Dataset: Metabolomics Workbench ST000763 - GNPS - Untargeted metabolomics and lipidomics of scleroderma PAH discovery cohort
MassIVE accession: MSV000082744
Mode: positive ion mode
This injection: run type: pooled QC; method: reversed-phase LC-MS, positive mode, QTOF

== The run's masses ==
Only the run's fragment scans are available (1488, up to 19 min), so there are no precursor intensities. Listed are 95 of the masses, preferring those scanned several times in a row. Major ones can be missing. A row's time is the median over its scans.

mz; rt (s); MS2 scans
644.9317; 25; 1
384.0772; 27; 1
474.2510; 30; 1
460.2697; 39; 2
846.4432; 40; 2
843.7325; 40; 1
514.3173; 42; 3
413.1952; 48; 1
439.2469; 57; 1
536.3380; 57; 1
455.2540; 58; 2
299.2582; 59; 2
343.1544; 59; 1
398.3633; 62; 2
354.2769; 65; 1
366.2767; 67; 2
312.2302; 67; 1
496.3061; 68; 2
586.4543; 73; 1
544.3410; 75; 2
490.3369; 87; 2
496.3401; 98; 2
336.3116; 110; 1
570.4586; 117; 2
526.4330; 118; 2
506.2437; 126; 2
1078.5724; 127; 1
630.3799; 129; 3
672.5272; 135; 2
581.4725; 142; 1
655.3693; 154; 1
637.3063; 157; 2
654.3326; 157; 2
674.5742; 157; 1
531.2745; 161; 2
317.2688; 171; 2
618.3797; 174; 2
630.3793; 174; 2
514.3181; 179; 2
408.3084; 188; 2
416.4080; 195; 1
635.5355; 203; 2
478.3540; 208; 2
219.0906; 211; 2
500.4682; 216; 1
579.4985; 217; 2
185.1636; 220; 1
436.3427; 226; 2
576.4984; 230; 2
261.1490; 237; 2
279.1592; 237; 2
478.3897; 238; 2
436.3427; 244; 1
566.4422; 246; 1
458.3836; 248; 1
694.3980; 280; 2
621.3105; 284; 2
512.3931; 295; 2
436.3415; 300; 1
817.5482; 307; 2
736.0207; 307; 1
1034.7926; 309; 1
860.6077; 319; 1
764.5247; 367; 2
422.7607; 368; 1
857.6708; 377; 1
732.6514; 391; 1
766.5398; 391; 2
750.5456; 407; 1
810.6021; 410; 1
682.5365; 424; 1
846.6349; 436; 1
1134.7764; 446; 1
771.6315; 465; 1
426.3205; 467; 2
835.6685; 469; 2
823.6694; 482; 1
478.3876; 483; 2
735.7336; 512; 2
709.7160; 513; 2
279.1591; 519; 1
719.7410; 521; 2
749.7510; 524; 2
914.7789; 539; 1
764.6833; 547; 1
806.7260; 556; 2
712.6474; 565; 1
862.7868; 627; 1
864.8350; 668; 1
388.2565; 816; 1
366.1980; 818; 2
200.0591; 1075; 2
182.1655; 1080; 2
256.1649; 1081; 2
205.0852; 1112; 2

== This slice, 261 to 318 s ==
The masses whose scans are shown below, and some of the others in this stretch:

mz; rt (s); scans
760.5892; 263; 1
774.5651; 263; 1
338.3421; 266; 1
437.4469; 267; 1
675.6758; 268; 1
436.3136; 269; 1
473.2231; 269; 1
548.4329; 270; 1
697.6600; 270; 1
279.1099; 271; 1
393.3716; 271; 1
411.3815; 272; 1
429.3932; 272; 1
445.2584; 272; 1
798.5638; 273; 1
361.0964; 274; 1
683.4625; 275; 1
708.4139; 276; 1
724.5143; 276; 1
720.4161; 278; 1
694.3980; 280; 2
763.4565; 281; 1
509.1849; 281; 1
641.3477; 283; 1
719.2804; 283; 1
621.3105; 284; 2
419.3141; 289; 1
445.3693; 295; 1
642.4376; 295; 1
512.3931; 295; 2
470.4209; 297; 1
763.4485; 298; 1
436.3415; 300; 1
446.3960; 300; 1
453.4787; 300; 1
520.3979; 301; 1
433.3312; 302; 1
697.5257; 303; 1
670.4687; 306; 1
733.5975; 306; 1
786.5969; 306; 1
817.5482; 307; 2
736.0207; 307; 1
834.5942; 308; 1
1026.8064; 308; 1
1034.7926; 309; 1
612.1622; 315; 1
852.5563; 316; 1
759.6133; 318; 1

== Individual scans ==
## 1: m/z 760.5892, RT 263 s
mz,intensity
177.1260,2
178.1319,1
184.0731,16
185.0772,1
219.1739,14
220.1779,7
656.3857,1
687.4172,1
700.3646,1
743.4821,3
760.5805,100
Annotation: PC 34:1, C42H82NO8P, [M+H]+; phosphatidylcholine by its class-specific fragments.
Peak assignments: 760.5805 C42H83NO8P+ precursor; 219.1739 C15H23O+; 184.0731 C5H15NO4P+

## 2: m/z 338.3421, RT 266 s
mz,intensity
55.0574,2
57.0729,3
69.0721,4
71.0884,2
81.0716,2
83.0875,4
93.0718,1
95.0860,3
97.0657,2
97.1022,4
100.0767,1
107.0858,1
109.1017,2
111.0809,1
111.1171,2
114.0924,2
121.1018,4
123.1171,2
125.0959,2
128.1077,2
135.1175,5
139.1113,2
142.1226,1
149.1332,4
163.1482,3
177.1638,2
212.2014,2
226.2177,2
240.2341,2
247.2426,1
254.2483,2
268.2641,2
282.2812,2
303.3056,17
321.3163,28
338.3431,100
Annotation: Composition C22H44NO+; not identified further. (p = 1.00). Likely class: Fatty Acyls.
Peak assignments: 338.3431 C22H44NO+ precursor; 321.3163 C22H41O+ loss of NH3; 303.3056 C22H39+ loss of H2O + NH3; 282.2812 C18H36NO+ loss of C4H8; 268.2641 C17H34NO+ loss of C5H10; 254.2483 C16H32NO+ loss of C6H12; 240.2341 C15H30NO+ loss of C7H14; 226.2177 C14H28NO+ loss of C8H16; 212.2014 C13H26NO+ loss of C9H18; 177.1638 C13H21+; 163.1482 C12H19+; 149.1332 C11H17+; 142.1226 C8H16NO+ loss of C14H28; 139.1113 C9H15O+ loss of C13H29N; 135.1175 C10H15+; 128.1077 C7H14NO+; 125.0959 C8H13O+; 123.1171 C9H15+; 121.1018 C9H13+; 114.0924 C6H12NO+; 111.1171 C8H15+; 111.0809 C7H11O+; 109.1017 C8H13+; 107.0858 C8H11+; 100.0767 C5H10NO+; 97.1022 C7H13+; 97.0657 C6H9O+; 95.0860 C7H11+

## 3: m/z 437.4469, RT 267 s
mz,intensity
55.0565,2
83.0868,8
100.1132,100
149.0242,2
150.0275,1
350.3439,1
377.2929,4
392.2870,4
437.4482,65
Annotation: C28H57N2O+; most likely C28H56N2O as [M+H]+. No structure assigned. (p = 0.96).
Peak assignments: 437.4482 C28H57N2O+ precursor; 100.1132 C6H14N+

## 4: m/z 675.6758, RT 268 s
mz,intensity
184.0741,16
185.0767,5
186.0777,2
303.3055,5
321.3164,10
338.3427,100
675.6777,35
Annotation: Composition C44H87N2O2+; not identified further. (p = 0.98).
Peak assignments: 675.6777 C44H87N2O2+ precursor; 338.3427 C22H44NO+; 321.3164 C22H41O+; 303.3055 C22H39+

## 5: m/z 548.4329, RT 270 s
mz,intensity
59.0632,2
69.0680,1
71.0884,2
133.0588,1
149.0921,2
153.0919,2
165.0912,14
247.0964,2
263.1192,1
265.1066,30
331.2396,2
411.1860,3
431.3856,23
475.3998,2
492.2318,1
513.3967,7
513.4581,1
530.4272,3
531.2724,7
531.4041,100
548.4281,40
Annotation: [M+NH4]+ of C33H54O5; probably vitamin e succinate, Cc1c(C)c2c(c(C)c1OC(=O)CCC(=O)O)CCC(C)(CCCC(C)CCCC(C)CCCC(C)C)O2 or a near isomer. (p = 0.90).
Peak assignments: 548.4281 C33H58NO5+ precursor; 531.4041 C33H55O5+ loss of NH3; 513.3967 C33H53O4+ loss of H2O + NH3; 265.1066 C14H17O5+; 165.0912 C10H13O2+

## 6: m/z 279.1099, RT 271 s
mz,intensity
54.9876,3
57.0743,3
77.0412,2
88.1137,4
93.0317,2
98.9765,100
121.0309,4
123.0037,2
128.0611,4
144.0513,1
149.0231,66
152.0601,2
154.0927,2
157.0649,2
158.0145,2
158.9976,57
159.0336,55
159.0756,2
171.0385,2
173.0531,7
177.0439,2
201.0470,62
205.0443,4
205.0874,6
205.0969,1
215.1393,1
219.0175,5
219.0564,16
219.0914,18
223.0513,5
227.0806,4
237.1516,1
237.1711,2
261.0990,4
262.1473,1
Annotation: Reads as metal adduct ion. A better scan would help confirm this. (p = 0.75)

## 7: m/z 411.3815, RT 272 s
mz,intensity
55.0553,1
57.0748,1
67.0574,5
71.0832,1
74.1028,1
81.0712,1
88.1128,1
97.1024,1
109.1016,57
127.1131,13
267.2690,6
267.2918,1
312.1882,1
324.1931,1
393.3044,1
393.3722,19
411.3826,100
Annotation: Composition C26H51O3+; not identified further. (p = 1.00). Likely class: Fatty Acyls.
Peak assignments: 411.3826 C26H51O3+ precursor; 393.3722 C26H49O2+ loss of H2O; 267.2690 C18H35O+ loss of C8H16O2; 127.1131 C8H15O+; 109.1016 C8H13+

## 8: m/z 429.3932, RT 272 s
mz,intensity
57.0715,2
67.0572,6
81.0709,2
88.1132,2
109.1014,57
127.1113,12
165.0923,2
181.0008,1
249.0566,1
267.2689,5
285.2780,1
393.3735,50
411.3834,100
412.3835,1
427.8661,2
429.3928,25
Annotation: C26H53O4+; most likely C26H52O4 as [M+H]+. No structure assigned. (p = 1.00). Likely class: Fatty Acyls.
Peak assignments: 429.3928 C26H53O4+ precursor; 411.3834 C26H51O3+ loss of H2O; 393.3735 C26H49O2+ loss of 2 H2O; 267.2689 C18H35O+ loss of C8H18O3; 127.1113 C8H15O+; 109.1014 C8H13+

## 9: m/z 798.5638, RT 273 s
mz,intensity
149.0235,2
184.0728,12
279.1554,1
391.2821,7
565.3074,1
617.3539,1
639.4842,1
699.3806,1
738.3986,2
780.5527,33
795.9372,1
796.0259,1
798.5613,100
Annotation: C44H81NO9P+; most likely C44H80NO9P as [M+H]+. No structure assigned. (p = 0.90). Likely class: Glycerophospholipids.
Peak assignments: 798.5613 C44H81NO9P+ precursor; 780.5527 C44H79NO8P+ loss of H2O; 149.0235 C8H5O3+

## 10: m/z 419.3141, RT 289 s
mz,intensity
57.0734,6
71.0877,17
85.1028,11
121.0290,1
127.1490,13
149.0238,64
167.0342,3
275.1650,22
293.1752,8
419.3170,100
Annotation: [M+H]+ of C26H42O4; probably Diisononyl phthalate, CC(C)CCCCCCOC(=O)c1ccccc1C(=O)OCCCCCCC(C)C or a near isomer. (p = 0.76). Likely class: Benzene and substituted derivatives.
Peak assignments: 419.3170 C26H43O4+ precursor; 293.1752 C17H25O4+ loss of C9H18; 275.1650 C17H23O3+ loss of C9H20O; 149.0238 C8H5O3+; 127.1490 C9H19+

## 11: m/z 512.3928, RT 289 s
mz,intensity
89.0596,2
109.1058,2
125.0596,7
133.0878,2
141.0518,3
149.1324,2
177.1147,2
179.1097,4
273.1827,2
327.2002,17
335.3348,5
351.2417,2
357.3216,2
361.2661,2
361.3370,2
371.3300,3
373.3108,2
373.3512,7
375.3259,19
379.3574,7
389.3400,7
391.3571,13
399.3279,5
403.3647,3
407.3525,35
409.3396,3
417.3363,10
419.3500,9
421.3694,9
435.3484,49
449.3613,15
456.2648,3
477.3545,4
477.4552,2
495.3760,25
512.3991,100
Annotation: C29H54NO6+; most likely C29H50O6 as [M+NH4]+. No structure assigned. (p = 0.93).
Peak assignments: 512.3991 C29H54NO6+ precursor; 449.3613 C28H49O4+ loss of CH5NO2; 435.3484 C27H47O4+ loss of C2H7NO2; 421.3694 C27H49O3+ loss of C2H5NO3; 417.3363 C27H45O3+; 407.3525 C26H47O3+ loss of C3H7NO3; 399.3279 C27H43O2+; 391.3571 C26H47O2+ loss of C3H7NO4; 379.3574 C25H47O2+ loss of C4H7NO4; 375.3259 C25H43O2+ loss of C4H11NO4; 371.3300 C26H43O+; 149.1324 C11H17+; 125.0596 C7H9O2+

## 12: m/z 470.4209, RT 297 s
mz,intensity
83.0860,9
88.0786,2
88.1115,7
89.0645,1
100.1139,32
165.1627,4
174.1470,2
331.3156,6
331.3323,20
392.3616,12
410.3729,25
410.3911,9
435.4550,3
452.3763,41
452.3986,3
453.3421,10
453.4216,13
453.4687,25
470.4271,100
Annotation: Fragments with one fitting formula: 88.1115 C5H14N+, 83.0860 C6H11+.

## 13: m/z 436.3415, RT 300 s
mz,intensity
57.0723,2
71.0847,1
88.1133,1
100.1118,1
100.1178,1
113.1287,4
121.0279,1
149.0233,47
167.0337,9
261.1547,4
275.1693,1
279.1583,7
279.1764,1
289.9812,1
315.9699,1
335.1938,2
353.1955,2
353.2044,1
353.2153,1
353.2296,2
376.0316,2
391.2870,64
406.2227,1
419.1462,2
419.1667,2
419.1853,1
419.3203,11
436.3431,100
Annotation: C26H46NO4+; most likely C26H42O4 as [M+NH4]+. No structure assigned. (p = 0.93).
Peak assignments: 436.3431 C26H46NO4+ precursor; 391.2870 C24H39O4+ loss of C2H7N; 279.1583 C16H23O4+ loss of C10H23N; 167.0337 C8H7O4+; 149.0233 C8H5O3+

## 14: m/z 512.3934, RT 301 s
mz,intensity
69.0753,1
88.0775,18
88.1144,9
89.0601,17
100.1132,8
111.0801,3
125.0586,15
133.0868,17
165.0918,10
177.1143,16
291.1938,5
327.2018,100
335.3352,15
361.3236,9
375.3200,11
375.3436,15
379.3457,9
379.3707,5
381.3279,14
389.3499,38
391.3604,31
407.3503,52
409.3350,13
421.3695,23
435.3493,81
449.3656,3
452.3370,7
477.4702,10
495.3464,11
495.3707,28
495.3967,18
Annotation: Composition C29H54NO6+; not identified further. A better scan would help confirm this.

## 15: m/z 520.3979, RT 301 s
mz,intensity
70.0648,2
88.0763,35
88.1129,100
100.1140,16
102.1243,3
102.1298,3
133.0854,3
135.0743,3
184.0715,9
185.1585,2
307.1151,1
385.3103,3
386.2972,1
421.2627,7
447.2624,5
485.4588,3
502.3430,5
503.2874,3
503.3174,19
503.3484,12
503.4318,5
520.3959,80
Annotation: Fragments with one fitting formula: 88.1129 C5H14N+, 88.0763 C4H10NO+.

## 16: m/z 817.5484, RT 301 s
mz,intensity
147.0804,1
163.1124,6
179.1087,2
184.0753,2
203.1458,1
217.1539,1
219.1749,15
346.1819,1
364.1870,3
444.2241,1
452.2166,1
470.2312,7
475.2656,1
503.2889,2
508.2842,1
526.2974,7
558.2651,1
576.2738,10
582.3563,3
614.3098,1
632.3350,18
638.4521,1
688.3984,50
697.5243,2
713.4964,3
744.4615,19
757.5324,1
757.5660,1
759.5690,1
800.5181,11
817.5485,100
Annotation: Best ion formula, uncertain: C48H73N4O7+. A better scan would help confirm this. (p = 0.71).
Peak assignments: 817.5485 C48H73N4O7+ precursor; 744.4615 C44H62N3O7+ loss of C4H11N; 688.3984 C40H54N3O7+ loss of C8H19N; 632.3350 C36H46N3O7+ loss of C12H27N; 576.2738 C32H38N3O7+; 526.2974 C34H40NO4+; 470.2312 C25H32N3O6+; 364.1870 C18H26N3O5+; 219.1749 C15H23O+; 163.1124 C11H15O+

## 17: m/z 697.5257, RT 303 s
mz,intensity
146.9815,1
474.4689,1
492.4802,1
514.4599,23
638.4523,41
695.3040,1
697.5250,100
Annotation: [M+Na]+ of SM 32:1;O2, C37H75N2O6P. (p = 0.96).
Peak assignments: 697.5250 C37H75N2NaO6P+ precursor; 638.4523 C34H66NNaO6P+ loss of C3H9N; 514.4599 C32H61NNaO2+ loss of C5H14NO4P

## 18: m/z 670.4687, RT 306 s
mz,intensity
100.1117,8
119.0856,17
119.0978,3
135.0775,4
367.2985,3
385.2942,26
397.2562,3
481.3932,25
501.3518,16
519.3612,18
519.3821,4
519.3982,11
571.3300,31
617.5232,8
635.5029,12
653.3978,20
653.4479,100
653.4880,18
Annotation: Fragments with one fitting formula: 119.0856 C9H11+, 100.1117 C6H14N+.

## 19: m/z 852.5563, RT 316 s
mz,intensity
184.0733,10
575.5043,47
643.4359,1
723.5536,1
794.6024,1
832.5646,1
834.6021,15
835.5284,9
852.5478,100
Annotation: Precursor ion composition C43H83NO13P+; no structure assigned.
Peak assignments: 575.5043 C37H67O4+; 184.0733 C5H15NO4P+

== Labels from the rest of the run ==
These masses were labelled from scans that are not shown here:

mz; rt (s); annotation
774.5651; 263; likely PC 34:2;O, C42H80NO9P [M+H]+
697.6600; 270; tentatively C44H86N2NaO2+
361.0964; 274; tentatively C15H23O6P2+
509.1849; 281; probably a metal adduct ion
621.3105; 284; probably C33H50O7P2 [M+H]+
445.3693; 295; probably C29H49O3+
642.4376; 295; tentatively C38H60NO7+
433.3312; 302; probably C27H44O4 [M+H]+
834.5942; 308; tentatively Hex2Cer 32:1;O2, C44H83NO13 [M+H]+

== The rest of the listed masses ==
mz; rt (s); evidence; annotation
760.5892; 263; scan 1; PC 34:1, C42H82NO8P [M+H]+
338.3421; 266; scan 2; C22H44NO+
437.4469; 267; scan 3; probably C28H56N2O [M+H]+
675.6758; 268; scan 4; C44H87N2O2+
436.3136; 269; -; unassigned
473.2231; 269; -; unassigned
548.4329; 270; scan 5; likely vitamin e succinate or an isomer, C33H54O5 [M+NH4]+
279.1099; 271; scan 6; probably a metal adduct ion
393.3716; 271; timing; probably [M+H-2H2O]+ of the molecule that gives 429.3932 (C26H52O4)
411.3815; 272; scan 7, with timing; probably [M+H-H2O]+ of the molecule that gives 429.3932 (C26H52O4)
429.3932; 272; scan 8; probably C26H52O4 [M+H]+
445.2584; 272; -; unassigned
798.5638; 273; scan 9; probably C44H80NO9P [M+H]+
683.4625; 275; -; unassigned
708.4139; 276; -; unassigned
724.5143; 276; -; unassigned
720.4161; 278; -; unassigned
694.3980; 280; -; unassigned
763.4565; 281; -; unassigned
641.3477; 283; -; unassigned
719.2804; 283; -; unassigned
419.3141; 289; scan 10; likely Diisononyl phthalate or an isomer, C26H42O4 [M+H]+, usually a lab contaminant
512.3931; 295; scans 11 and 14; probably C29H50O6 [M+NH4]+
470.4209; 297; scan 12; unassigned
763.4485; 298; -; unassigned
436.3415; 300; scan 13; probably C26H42O4 [M+NH4]+
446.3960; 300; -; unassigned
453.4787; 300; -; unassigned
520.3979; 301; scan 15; unassigned
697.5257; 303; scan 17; SM 32:1;O2, C37H75N2O6P [M+Na]+
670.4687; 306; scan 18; unassigned
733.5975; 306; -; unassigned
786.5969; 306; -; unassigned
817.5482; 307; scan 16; tentatively C48H73N4O7+
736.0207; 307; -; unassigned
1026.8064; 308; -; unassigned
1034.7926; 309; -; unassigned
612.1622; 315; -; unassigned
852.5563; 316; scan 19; C43H83NO13P+
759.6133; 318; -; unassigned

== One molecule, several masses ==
- At 272 s, 3 masses probably come from one molecule, C26H52O4: 429.3932 [M+H]+, 411.3815 [M+H-H2O]+ and 393.3716 [M+H-2H2O]+.